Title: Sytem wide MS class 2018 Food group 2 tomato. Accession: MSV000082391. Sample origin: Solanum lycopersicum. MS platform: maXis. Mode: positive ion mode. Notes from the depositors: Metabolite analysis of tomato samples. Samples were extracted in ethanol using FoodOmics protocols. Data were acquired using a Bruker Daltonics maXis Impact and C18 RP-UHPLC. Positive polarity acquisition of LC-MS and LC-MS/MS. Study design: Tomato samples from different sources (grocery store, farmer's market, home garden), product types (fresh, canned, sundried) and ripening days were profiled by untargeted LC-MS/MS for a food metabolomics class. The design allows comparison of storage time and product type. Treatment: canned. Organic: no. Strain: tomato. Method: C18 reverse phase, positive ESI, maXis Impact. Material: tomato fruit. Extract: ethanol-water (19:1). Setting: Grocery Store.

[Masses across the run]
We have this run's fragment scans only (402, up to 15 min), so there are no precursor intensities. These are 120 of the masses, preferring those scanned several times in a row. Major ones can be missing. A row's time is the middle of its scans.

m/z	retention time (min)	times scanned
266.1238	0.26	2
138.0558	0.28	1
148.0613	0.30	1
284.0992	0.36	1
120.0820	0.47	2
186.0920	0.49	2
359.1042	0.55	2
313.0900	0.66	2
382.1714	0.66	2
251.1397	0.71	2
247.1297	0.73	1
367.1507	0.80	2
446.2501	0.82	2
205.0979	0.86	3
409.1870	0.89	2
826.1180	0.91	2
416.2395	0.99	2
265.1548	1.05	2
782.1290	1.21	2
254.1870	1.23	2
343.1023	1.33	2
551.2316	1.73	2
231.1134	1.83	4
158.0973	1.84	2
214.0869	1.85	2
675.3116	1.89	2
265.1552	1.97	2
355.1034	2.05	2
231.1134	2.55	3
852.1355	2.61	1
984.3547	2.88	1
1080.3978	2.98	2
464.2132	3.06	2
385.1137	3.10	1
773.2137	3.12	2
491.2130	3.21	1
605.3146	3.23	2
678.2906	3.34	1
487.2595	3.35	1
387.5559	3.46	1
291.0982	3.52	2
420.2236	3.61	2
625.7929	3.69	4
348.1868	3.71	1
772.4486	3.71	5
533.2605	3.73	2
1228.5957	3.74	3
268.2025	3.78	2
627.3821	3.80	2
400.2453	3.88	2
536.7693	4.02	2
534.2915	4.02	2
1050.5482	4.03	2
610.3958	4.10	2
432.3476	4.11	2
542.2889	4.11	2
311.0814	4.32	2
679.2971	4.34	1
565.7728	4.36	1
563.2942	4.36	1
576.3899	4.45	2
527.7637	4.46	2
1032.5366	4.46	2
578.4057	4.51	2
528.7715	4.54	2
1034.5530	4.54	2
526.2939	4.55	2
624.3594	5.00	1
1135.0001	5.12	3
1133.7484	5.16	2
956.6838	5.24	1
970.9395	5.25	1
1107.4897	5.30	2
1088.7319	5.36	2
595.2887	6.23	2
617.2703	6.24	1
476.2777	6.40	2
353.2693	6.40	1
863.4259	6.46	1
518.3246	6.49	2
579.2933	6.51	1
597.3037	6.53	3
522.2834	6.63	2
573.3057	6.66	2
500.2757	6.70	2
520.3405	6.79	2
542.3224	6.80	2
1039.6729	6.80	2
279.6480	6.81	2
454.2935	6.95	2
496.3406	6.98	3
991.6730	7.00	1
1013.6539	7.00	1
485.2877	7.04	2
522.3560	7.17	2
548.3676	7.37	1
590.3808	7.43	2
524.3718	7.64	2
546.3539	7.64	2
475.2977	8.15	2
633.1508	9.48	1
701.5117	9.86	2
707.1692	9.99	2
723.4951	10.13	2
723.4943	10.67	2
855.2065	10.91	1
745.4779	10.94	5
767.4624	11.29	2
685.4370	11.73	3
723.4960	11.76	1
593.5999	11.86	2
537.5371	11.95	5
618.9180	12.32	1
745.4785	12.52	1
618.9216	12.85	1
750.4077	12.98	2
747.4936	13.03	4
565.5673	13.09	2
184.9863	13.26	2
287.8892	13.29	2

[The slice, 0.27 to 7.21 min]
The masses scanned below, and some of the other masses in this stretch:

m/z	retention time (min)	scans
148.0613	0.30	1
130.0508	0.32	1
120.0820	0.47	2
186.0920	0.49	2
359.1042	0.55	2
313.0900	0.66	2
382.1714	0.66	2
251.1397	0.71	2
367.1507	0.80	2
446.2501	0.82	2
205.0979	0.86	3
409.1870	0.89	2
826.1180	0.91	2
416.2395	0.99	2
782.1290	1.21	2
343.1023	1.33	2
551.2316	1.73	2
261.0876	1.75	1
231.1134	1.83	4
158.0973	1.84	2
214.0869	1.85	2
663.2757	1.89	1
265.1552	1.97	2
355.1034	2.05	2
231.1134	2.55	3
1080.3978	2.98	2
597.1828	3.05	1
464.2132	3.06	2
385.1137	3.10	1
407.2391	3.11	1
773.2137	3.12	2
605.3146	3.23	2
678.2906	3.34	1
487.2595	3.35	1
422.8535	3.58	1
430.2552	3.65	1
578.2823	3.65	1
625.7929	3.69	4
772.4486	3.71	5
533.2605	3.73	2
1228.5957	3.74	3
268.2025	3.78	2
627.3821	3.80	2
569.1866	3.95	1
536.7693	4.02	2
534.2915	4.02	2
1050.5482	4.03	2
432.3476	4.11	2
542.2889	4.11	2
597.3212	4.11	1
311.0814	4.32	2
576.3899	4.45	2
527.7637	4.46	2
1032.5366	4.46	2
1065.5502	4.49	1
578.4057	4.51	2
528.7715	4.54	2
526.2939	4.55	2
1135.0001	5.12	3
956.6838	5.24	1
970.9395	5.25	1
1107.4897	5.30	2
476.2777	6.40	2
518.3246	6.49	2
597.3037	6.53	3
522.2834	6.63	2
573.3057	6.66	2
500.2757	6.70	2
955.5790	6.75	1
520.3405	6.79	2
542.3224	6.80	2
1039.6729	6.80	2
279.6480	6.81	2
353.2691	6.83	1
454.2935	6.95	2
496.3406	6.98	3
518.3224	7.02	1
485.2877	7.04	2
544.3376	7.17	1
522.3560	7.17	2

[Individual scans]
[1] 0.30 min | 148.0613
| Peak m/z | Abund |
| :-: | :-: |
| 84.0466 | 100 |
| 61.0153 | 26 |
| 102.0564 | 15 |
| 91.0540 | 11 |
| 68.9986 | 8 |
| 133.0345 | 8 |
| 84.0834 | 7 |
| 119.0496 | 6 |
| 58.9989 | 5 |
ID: Tentative composition C5H10NO4+. A better scan would help confirm this. Much of the strong signal is not assigned to this ion.

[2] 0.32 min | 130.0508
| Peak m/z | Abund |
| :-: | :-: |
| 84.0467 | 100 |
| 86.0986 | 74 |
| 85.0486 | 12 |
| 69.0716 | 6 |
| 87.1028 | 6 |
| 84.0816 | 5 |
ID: Mass differences fit CH2O2 to 84.0467.

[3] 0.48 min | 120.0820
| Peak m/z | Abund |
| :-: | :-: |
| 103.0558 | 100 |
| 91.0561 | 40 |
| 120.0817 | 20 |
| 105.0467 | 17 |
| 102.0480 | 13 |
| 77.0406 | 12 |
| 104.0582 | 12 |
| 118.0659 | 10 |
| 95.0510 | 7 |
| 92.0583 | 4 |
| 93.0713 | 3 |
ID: Mass differences fit NH3 to 103.0558. Fragments with one fitting formula: 118.0659 C8H8N+.

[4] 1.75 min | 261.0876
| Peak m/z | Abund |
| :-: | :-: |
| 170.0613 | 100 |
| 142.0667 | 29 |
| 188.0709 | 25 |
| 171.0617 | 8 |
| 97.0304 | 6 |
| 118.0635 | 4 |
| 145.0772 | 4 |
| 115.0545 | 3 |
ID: Tentatively O=C(O)C1Cc2c([nH]c3ccccc23)C(C(=O)O)N1 (C13H12N2O4, [M+H]+).
Possible structures for C13H12N2O4 [M+H]+ (probability):
- O=C(O)C1Cc2c([nH]c3ccccc23)C(C(=O)O)N1 0.59
- something else 0.41
Fragment ions:
- 142.0667 C10H8N+
- 145.0772 C9H9N2+
- 170.0613 C11H8NO+ (loss of C2H5NO3)
- 188.0709 C11H10NO2+ (loss of C2H3NO2)

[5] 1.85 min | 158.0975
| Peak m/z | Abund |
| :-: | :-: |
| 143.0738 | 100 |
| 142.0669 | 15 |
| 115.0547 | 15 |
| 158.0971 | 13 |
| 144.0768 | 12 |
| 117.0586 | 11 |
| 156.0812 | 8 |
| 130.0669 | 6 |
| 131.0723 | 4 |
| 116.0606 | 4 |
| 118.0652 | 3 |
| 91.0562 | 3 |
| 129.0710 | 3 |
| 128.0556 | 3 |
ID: Ion C11H12N+, likely [M+H]+ of C11H11N; structure open.
Fragment ions:
- 115.0547 C9H7+ (loss of C2H5N)
- 117.0586 C8H7N+•
- 142.0669 C10H8N+ (loss of CH4)
- 143.0738 C10H9N+•
- 158.0971 precursor

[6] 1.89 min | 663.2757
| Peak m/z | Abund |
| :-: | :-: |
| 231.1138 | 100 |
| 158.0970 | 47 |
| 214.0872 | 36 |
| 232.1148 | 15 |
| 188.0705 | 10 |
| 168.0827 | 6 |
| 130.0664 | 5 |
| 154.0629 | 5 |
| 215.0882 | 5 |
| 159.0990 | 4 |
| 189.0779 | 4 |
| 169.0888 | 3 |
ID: Fragments with one fitting formula: 158.0970 C11H12N+, 130.0664 C9H8N+.

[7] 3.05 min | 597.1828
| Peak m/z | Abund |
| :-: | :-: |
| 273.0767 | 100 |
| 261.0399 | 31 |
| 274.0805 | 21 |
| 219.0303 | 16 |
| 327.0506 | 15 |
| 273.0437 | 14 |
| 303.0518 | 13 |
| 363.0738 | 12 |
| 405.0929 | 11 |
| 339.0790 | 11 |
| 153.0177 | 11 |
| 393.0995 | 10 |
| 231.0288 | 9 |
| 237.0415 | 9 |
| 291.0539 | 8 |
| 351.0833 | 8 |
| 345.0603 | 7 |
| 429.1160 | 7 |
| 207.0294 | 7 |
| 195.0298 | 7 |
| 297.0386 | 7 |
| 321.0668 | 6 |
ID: Ion C27H33O15+, likely [M+H]+ of C27H32O15; structure open.
Fragment ions:
- 195.0298 C9H7O5+
- 207.0294 C10H7O5+
- 219.0303 C11H7O5+
- 237.0415 C11H9O6+
- 261.0399 C13H9O6+
- 273.0767 C15H13O5+
- 303.0518 C15H11O7+
- 327.0506 C17H11O7+
- 339.0790 C8H19O14+
- 363.0738 C17H15O9+

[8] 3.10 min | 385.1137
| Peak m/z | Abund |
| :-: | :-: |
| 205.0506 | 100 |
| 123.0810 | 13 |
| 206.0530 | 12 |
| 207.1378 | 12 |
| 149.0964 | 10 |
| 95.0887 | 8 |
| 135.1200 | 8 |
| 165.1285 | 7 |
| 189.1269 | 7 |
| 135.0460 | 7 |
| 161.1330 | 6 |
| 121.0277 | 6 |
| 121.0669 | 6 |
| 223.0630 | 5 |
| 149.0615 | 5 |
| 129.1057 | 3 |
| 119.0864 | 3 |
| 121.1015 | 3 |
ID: Mass differences fit C6H12O6 to 205.0506. Fragments with one fitting formula: 165.1285 C11H17O+, 161.1330 C12H17+, 123.0810 C8H11O+.

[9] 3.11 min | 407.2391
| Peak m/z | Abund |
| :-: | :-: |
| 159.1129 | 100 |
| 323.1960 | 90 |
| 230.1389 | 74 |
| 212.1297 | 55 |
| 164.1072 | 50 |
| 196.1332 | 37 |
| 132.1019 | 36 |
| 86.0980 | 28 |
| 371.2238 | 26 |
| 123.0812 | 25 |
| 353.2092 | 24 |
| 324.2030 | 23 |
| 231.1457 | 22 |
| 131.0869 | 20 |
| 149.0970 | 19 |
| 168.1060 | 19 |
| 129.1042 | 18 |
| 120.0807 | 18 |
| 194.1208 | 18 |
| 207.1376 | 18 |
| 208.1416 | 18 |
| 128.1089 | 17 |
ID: Mass differences fit 3 H2O to 353.2092. Fragments with one fitting formula: 149.0970 C10H13O+, 123.0812 C8H11O+.

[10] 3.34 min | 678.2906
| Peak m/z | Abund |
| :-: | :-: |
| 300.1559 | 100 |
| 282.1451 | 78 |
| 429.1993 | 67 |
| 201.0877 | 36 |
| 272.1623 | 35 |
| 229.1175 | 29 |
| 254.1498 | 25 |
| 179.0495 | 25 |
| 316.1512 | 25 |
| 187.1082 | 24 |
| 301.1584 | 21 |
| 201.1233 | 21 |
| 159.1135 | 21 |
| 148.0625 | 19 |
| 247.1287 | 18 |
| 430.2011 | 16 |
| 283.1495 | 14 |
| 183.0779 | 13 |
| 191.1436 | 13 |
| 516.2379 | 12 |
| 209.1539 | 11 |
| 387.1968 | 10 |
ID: Fragments with one fitting formula: 159.1135 C7H15N2O2+, 148.0625 C6H6N5+.

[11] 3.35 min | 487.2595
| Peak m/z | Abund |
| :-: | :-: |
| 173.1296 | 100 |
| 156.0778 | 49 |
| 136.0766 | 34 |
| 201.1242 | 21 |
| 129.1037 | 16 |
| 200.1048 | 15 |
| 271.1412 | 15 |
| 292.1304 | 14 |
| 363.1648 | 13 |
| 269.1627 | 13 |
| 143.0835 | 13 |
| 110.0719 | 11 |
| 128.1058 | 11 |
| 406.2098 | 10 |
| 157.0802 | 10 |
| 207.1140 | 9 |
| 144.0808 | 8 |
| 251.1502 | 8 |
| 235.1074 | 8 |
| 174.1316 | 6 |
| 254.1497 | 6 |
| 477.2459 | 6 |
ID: Fragments with one fitting formula: 173.1296 C8H17N2O2+, 156.0778 C6H10N3O2+, 136.0766 C8H10NO+, 110.0719 C5H8N3+.

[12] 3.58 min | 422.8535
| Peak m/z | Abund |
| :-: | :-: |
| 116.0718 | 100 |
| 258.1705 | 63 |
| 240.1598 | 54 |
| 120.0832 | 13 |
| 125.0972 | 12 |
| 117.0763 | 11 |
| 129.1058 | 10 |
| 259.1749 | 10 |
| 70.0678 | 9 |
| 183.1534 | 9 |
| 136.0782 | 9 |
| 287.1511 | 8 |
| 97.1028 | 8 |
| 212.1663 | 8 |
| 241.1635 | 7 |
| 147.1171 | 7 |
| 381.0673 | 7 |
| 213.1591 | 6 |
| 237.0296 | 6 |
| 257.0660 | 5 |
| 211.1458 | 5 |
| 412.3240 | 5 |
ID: Fragments with one fitting formula: 147.1171 C11H15+, 125.0972 C8H13O+, 116.0718 C5H10NO2+.

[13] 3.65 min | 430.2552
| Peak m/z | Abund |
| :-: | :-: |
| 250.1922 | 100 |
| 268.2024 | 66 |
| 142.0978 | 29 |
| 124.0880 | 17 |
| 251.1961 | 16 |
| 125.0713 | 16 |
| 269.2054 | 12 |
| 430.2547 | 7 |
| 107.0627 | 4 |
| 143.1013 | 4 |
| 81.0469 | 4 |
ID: Ion C20H36N3O7+, likely [M+H]+ of C20H35N3O7; structure open. Class: Fatty Acyls.
Possible structures for C20H35N3O7 [M+H]+ (probability):
- CCCCCCCC(=O)NC(COC1OC(CO)C(O)C(O)C1O)Cc1cnc[nH]1 (in silico) 0.22
- something else 0.78
Fragment ions:
- 124.0880 C6H10N3+
- 125.0713 C6H9N2O+
- 142.0978 C6H12N3O+
- 250.1922 C14H24N3O+
- 430.2547 precursor

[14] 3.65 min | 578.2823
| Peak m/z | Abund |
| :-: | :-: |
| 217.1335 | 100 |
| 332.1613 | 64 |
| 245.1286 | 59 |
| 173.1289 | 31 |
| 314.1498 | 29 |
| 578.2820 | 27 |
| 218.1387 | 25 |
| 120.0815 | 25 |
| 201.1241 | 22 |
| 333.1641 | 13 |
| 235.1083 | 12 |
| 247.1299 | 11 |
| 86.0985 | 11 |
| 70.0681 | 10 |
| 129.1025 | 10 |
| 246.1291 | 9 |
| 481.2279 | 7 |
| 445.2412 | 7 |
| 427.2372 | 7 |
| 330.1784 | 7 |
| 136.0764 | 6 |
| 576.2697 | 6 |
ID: Ion C27H40N5O9+, likely [M+H]+ of C27H39N5O9; structure open.
Possible structures for C27H39N5O9 [M+H]+ (probability):
- CCC(C)C(NC(=O)C(CO)NC(=O)C(Cc1ccccc1)NC(=O)C1CCCN1)C(=O)NC(CC(=O)O)C(=O)O (in silico) 0.11
- CC(C)CC(NC(=O)C(CO)NC(=O)C(Cc1ccccc1)NC(=O)C1CCCN1)C(=O)NC(CC(=O)O)C(=O)O (in silico) 0.05
- something else 0.84
Fragment ions:
- 120.0815 C8H10N+
- 129.1025 C6H13N2O+
- 136.0764 C8H10NO+
- 173.1289 C8H17N2O2+
- 201.1241 C9H17N2O3+
- 217.1335 C11H15N5+•
- 235.1083 C12H15N2O3+
- 245.1286 C12H15N5O+•
- 247.1299 C10H19N2O5+
- 314.1498 C14H22N2O6+•
- 332.1613 C17H22N3O4+
- 427.2372 C23H31N4O4+
- 578.2820 precursor

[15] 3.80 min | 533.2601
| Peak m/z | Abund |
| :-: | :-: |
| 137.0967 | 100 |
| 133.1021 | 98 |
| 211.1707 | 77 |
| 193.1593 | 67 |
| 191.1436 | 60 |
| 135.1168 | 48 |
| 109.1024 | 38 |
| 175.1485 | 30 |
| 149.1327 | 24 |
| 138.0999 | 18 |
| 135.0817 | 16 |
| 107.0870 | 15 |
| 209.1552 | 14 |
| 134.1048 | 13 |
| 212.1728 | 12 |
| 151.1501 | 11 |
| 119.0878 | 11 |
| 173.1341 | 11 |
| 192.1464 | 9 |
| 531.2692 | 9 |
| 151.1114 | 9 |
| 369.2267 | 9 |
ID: Level 3: related to the [M+H]+ ion of 2-Cyclohexen-1-one, 3,5,5-trimethyl-4-[3-[(6-O-beta-D-xylopyranosyl-beta-D-glucopyranosyl)oxy]butyl]-, CC1=C(CCC(C)OC2OC(COC3OCC(O)C(O)C3O)C(O)C(O)C2O)C(C)(C)CC(=O)C1, with +CO (+27.9949 Da). So [M+H]+ of C25H40O12. The link is tentative.
Fragment ions:
- 107.0870 C8H11+
- 109.1024 C8H13+
- 133.1021 C10H13+
- 135.0817 C9H11O+
- 135.1168 C10H15+
- 137.0967 C9H13O+
- 149.1327 C11H17+
- 175.1485 C13H19+
- 193.1593 C13H21O+
- 211.1707 C13H23O2+

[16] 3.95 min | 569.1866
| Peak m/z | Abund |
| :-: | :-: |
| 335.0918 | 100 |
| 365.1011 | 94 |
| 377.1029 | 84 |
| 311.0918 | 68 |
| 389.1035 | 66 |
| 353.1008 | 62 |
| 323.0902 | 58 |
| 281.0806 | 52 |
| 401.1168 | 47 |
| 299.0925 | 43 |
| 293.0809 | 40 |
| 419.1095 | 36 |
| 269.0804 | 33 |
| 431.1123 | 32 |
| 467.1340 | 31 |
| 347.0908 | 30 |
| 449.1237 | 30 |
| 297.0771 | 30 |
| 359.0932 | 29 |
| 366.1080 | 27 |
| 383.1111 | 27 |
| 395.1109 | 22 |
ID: Ion C26H33O14+, likely [M+H]+ of C26H32O14; structure open. Much of the strong signal is not assigned to this ion.

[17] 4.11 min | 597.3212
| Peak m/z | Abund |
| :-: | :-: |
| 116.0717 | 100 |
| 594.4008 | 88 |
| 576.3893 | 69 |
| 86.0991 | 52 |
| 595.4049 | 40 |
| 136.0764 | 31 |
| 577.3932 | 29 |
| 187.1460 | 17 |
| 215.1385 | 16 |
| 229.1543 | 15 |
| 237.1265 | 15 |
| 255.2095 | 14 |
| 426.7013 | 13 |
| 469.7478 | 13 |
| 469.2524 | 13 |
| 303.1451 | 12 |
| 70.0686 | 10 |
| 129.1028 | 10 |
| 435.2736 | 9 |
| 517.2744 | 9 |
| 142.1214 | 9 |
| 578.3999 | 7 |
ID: Fragments with one fitting formula: 136.0764 C8H10NO+, 129.1028 C6H13N2O+, 116.0717 C5H10NO2+.

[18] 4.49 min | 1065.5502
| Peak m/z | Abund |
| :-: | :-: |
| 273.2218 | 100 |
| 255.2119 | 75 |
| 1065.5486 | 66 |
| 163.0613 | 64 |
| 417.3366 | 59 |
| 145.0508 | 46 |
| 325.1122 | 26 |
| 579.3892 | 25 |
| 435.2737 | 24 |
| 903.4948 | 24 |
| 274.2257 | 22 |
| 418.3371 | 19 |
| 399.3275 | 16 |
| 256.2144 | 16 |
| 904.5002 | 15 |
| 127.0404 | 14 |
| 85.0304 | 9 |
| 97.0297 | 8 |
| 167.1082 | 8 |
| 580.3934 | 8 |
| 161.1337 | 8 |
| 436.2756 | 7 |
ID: Fragments with one fitting formula: 167.1082 C10H15O2+, 163.0613 C6H11O5+, 161.1337 C12H17+. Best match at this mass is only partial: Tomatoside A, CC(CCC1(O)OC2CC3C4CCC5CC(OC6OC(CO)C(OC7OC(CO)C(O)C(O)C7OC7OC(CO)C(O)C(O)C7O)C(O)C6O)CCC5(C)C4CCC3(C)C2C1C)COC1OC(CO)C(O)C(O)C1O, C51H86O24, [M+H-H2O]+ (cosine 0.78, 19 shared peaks).

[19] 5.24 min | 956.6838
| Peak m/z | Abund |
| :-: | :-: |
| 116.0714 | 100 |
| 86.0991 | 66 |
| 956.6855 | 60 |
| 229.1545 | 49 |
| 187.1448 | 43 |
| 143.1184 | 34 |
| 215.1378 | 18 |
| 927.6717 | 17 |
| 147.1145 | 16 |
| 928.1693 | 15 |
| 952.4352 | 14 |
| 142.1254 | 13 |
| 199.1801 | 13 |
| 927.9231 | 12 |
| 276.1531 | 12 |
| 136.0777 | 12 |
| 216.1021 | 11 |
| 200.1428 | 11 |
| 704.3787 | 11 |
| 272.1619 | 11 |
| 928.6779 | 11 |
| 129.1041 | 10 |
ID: Fragments with one fitting formula: 143.1184 C7H15N2O+, 116.0714 C5H10NO2+.

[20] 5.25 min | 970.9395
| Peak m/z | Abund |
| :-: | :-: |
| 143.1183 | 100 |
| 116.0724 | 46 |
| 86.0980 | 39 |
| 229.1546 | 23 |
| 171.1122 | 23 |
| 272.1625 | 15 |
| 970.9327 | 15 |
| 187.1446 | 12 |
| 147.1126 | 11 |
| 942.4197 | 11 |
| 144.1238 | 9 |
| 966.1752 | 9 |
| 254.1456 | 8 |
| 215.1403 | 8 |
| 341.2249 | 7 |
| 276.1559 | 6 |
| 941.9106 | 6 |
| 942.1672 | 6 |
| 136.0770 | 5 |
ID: Fragments with one fitting formula: 143.1183 C7H15N2O+, 136.0770 C8H10NO+.

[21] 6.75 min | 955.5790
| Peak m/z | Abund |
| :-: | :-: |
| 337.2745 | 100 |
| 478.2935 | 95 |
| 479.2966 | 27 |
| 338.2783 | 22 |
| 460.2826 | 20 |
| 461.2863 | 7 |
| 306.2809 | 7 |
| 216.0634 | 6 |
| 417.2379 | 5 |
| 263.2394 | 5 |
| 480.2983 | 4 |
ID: Tentative composition C46H89N2O14P2+. Class: Glycerophospholipids.
Fragment ions:
- 216.0634 C5H15NO6P+
- 263.2394 C18H31O+
- 306.2809 C20H36NO+
- 337.2745 C21H37O3+

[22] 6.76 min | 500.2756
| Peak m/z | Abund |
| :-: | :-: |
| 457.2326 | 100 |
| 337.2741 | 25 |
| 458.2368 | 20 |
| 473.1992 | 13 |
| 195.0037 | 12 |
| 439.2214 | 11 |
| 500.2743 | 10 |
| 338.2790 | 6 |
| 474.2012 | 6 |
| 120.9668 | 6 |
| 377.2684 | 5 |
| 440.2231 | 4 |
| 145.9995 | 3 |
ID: Composition C23H44NNaO7P+; not identified further. A better scan would help confirm this.

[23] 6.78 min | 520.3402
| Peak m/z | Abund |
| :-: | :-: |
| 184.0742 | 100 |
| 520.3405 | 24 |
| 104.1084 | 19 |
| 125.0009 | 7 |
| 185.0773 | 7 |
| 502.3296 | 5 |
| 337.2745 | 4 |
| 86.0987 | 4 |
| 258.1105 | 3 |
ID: Lipid: LPC 18:2 (C26H50NO7P, [M+H]+). Double-bond position and branching are not determined.
Fragment ions:
- 104.1084 C5H14NO+
- 125.0009 C2H6O4P+
- 184.0742 C5H15NO4P+
- 520.3405 precursor

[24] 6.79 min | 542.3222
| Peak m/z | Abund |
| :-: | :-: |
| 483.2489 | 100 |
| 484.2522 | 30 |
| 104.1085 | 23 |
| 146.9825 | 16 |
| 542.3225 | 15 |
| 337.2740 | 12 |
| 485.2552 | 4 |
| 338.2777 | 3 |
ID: Appears at about the same time as scan 23, and together they fit one molecule, C26H50NO7P, as [M+H]+ there and [M+Na]+ here. The ion is then C26H50NNaO7P+.

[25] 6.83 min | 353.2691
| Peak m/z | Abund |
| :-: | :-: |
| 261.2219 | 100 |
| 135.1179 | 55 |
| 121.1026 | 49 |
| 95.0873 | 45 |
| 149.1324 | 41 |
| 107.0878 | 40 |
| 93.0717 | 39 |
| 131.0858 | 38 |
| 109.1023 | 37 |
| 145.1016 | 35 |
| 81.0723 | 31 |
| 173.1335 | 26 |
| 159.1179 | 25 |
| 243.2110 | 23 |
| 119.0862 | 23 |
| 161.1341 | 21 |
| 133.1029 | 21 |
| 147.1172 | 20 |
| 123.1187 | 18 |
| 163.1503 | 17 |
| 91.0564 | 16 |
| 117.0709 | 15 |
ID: A weak lead: MG 18:3, C21H36O4, [M+H]+.
Fragment ions:
- 109.1023 C8H13+
- 117.0709 C9H9+
- 119.0862 C9H11+
- 121.1026 C9H13+
- 131.0858 C10H11+
- 133.1029 C10H13+
- 135.1179 C10H15+
- 145.1016 C11H13+
- 147.1172 C11H15+
- 149.1324 C11H17+
- 159.1179 C12H15+
- 161.1341 C12H17+
- 173.1335 C13H17+
- 261.2219 C18H29O+ (loss of C3H8O3)

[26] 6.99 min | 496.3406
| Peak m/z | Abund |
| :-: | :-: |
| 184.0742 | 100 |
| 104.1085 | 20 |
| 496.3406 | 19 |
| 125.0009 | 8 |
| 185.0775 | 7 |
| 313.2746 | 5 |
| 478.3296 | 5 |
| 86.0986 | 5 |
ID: [M+H]+ of LPC 16:0, C24H50NO7P (rule-based lipid annotation).
Fragment ions:
- 104.1085 C5H14NO+
- 125.0009 C2H6O4P+
- 184.0742 C5H15NO4P+
- 313.2746 C19H37O3+
- 496.3406 precursor

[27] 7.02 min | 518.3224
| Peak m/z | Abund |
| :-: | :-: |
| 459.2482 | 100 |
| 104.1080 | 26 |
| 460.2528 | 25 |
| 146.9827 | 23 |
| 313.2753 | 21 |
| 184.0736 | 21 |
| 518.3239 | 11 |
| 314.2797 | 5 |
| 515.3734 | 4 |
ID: Comes out with scan 26, and the two masses fit one molecule, C24H50NO7P, as [M+H]+ there and [M+Na]+ here. The ion is then C24H50NNaO7P+.

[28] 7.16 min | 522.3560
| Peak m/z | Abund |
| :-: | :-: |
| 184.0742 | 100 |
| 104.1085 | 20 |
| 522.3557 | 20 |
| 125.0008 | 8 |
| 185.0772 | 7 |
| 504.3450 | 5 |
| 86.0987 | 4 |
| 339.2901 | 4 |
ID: Lipid: LPC 18:1 (C26H52NO7P, [M+H]+).
Fragment ions:
- 104.1085 C5H14NO+
- 125.0008 C2H6O4P+
- 184.0742 C5H15NO4P+
- 522.3557 precursor

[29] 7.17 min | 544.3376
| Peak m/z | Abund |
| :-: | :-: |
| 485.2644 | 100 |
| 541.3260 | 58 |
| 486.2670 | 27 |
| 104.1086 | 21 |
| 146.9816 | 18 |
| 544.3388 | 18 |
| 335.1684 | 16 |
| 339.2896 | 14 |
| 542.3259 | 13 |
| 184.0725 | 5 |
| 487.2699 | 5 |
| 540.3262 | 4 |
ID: Elutes with scan 28, and the two masses fit one molecule, C26H52NO7P, as [M+H]+ there and [M+Na]+ here. So this ion is probably C26H52NNaO7P+.

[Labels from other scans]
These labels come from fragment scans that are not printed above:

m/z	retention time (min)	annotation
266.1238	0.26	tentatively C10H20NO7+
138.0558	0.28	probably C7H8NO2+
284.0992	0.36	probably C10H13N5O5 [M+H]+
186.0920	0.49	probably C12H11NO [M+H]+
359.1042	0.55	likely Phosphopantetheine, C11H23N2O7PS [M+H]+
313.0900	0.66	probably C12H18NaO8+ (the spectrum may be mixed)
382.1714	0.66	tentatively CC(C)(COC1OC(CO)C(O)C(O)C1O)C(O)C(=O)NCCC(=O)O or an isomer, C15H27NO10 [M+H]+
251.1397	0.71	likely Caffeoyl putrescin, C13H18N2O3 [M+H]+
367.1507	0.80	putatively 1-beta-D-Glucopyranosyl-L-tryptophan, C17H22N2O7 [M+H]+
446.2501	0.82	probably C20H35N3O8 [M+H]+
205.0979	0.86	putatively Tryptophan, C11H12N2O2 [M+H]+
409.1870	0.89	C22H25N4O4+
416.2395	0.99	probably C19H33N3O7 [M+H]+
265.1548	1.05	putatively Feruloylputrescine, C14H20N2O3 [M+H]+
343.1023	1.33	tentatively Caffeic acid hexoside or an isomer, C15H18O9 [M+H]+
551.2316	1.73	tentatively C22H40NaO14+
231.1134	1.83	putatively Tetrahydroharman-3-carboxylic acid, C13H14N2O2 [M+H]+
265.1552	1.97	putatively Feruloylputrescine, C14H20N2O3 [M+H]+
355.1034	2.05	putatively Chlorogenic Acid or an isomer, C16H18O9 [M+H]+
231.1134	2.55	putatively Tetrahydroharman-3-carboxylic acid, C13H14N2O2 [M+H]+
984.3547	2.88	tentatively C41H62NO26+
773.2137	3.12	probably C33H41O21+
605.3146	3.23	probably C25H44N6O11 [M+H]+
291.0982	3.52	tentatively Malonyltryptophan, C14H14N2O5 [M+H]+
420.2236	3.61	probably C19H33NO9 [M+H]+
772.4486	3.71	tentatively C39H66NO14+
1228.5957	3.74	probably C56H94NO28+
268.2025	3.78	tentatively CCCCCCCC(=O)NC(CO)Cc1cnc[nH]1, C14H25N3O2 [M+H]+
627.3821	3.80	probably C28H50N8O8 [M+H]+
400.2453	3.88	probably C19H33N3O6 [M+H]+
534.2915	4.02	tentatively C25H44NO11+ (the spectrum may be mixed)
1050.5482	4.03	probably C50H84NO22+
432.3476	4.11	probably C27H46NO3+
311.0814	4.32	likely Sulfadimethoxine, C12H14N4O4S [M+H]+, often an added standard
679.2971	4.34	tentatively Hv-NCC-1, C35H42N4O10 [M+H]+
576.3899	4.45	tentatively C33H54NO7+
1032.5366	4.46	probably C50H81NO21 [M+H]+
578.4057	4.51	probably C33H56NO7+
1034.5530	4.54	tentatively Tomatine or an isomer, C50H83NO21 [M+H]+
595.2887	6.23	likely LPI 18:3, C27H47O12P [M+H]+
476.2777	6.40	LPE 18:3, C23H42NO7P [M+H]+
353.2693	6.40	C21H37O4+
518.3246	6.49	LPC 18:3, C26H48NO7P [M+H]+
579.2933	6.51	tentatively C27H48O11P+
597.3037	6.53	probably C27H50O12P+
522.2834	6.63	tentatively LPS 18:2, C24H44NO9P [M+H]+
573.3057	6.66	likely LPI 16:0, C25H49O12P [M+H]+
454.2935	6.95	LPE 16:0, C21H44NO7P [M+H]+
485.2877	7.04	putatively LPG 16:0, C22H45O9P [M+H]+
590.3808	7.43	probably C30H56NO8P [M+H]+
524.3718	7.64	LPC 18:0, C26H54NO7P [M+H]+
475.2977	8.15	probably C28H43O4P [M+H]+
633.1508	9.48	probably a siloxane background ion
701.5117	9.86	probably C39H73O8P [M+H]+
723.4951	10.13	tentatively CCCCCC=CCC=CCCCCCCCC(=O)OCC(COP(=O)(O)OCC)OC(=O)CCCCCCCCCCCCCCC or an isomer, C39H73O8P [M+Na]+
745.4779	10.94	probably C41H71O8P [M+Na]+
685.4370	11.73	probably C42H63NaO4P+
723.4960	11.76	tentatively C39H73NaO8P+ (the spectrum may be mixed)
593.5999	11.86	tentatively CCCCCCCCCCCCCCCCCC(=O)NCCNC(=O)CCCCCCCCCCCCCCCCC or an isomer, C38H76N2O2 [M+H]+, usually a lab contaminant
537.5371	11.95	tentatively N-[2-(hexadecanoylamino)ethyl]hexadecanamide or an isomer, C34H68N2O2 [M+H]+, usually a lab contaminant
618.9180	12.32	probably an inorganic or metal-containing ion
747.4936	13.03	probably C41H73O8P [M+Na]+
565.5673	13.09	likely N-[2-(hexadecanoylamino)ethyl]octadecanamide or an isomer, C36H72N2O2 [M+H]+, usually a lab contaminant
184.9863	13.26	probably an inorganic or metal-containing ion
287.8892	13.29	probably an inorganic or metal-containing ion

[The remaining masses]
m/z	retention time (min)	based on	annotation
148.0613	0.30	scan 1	tentatively C5H10NO4+ (the spectrum may be mixed)
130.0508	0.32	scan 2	unknown
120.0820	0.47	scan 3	unknown
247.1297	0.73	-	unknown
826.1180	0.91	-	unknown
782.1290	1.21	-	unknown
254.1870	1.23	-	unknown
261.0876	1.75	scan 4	tentatively O=C(O)C1Cc2c([nH]c3ccccc23)C(C(=O)O)N1, C13H12N2O4 [M+H]+
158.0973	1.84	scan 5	probably C11H11N [M+H]+
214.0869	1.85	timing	probably [M+H-NH3]+ of the molecule that gives 231.1134 (putatively Tetrahydroharman-3-carboxylic acid)
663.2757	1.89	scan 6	unknown
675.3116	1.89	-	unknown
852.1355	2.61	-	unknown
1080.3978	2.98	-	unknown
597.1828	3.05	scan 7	probably C27H32O15 [M+H]+
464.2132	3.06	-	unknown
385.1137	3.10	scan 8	unknown
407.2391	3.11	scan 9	unknown
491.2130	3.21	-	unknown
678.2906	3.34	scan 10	unknown
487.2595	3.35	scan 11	unknown
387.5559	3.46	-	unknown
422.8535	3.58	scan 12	unknown
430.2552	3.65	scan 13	probably C20H35N3O7 [M+H]+
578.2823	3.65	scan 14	probably C27H39N5O9 [M+H]+
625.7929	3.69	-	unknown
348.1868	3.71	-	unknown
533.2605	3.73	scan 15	probably C25H40O12 [M+H]+
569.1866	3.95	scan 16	probably C26H32O14 [M+H]+ (the spectrum may be mixed)
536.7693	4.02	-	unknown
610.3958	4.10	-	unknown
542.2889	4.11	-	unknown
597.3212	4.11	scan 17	unknown
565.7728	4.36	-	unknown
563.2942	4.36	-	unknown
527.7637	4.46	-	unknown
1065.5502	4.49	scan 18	unknown
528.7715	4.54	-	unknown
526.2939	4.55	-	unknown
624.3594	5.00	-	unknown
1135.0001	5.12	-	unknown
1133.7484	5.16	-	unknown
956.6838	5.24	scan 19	unknown
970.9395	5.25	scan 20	unknown
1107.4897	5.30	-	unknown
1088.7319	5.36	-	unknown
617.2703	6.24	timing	probably [M+Na]+ of the molecule that gives 595.2887 (likely LPI 18:3)
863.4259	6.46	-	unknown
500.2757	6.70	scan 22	probably C23H44NNaO7P+
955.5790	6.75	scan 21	tentatively C46H89N2O14P2+
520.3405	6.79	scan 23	LPC 18:2, C26H50NO7P [M+H]+
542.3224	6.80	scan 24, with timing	probably [M+Na]+ of the molecule that gives 520.3405 (LPC 18:2)
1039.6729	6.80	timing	probably [2M+H]+ of the molecule that gives 520.3405 (LPC 18:2)
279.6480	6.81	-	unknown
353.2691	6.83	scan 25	tentatively MG 18:3, C21H36O4 [M+H]+
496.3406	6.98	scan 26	LPC 16:0, C24H50NO7P [M+H]+
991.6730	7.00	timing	probably [2M+H]+ of the molecule that gives 496.3406 (LPC 16:0)
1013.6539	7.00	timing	probably [2M+Na]+ of the molecule that gives 496.3406 (LPC 16:0)
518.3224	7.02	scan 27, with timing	probably [M+Na]+ of the molecule that gives 496.3406 (LPC 16:0)
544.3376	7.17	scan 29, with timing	probably [M+Na]+ of the molecule that gives 522.3560 (LPC 18:1)
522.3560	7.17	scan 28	LPC 18:1, C26H52NO7P [M+H]+
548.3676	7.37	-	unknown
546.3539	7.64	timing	probably [M+Na]+ of the molecule that gives 524.3718 (LPC 18:0)
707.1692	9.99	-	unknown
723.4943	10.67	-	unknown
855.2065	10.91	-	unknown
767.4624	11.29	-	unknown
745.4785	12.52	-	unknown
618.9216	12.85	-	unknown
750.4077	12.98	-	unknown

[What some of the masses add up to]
- At 1.83 min, 2 masses probably come from one molecule, putatively Tetrahydroharman-3-carboxylic acid (C13H14N2O2): 231.1134 [M+H]+ and 214.0869 [M+H-NH3]+.
- At 6.23 min, 2 masses probably come from one molecule, likely LPI 18:3 (C27H47O12P): 595.2887 [M+H]+ and 617.2703 [M+Na]+.
- At 6.79 min, 3 masses probably come from one molecule, LPC 18:2 (C26H50NO7P): 520.3405 [M+H]+, 542.3224 [M+Na]+ and 1039.6729 [2M+H]+.
- At 6.98 min, 4 masses probably come from one molecule, LPC 16:0 (C24H50NO7P): 496.3406 [M+H]+, 518.3224 [M+Na]+, 991.6730 [2M+H]+ and 1013.6539 [2M+Na]+.
- At 7.17 min, 2 masses probably come from one molecule, LPC 18:1 (C26H52NO7P): 522.3560 [M+H]+ and 544.3376 [M+Na]+.
- At 7.64 min, 2 masses probably come from one molecule, LPC 18:0 (C26H54NO7P): 524.3718 [M+H]+ and 546.3539 [M+Na]+.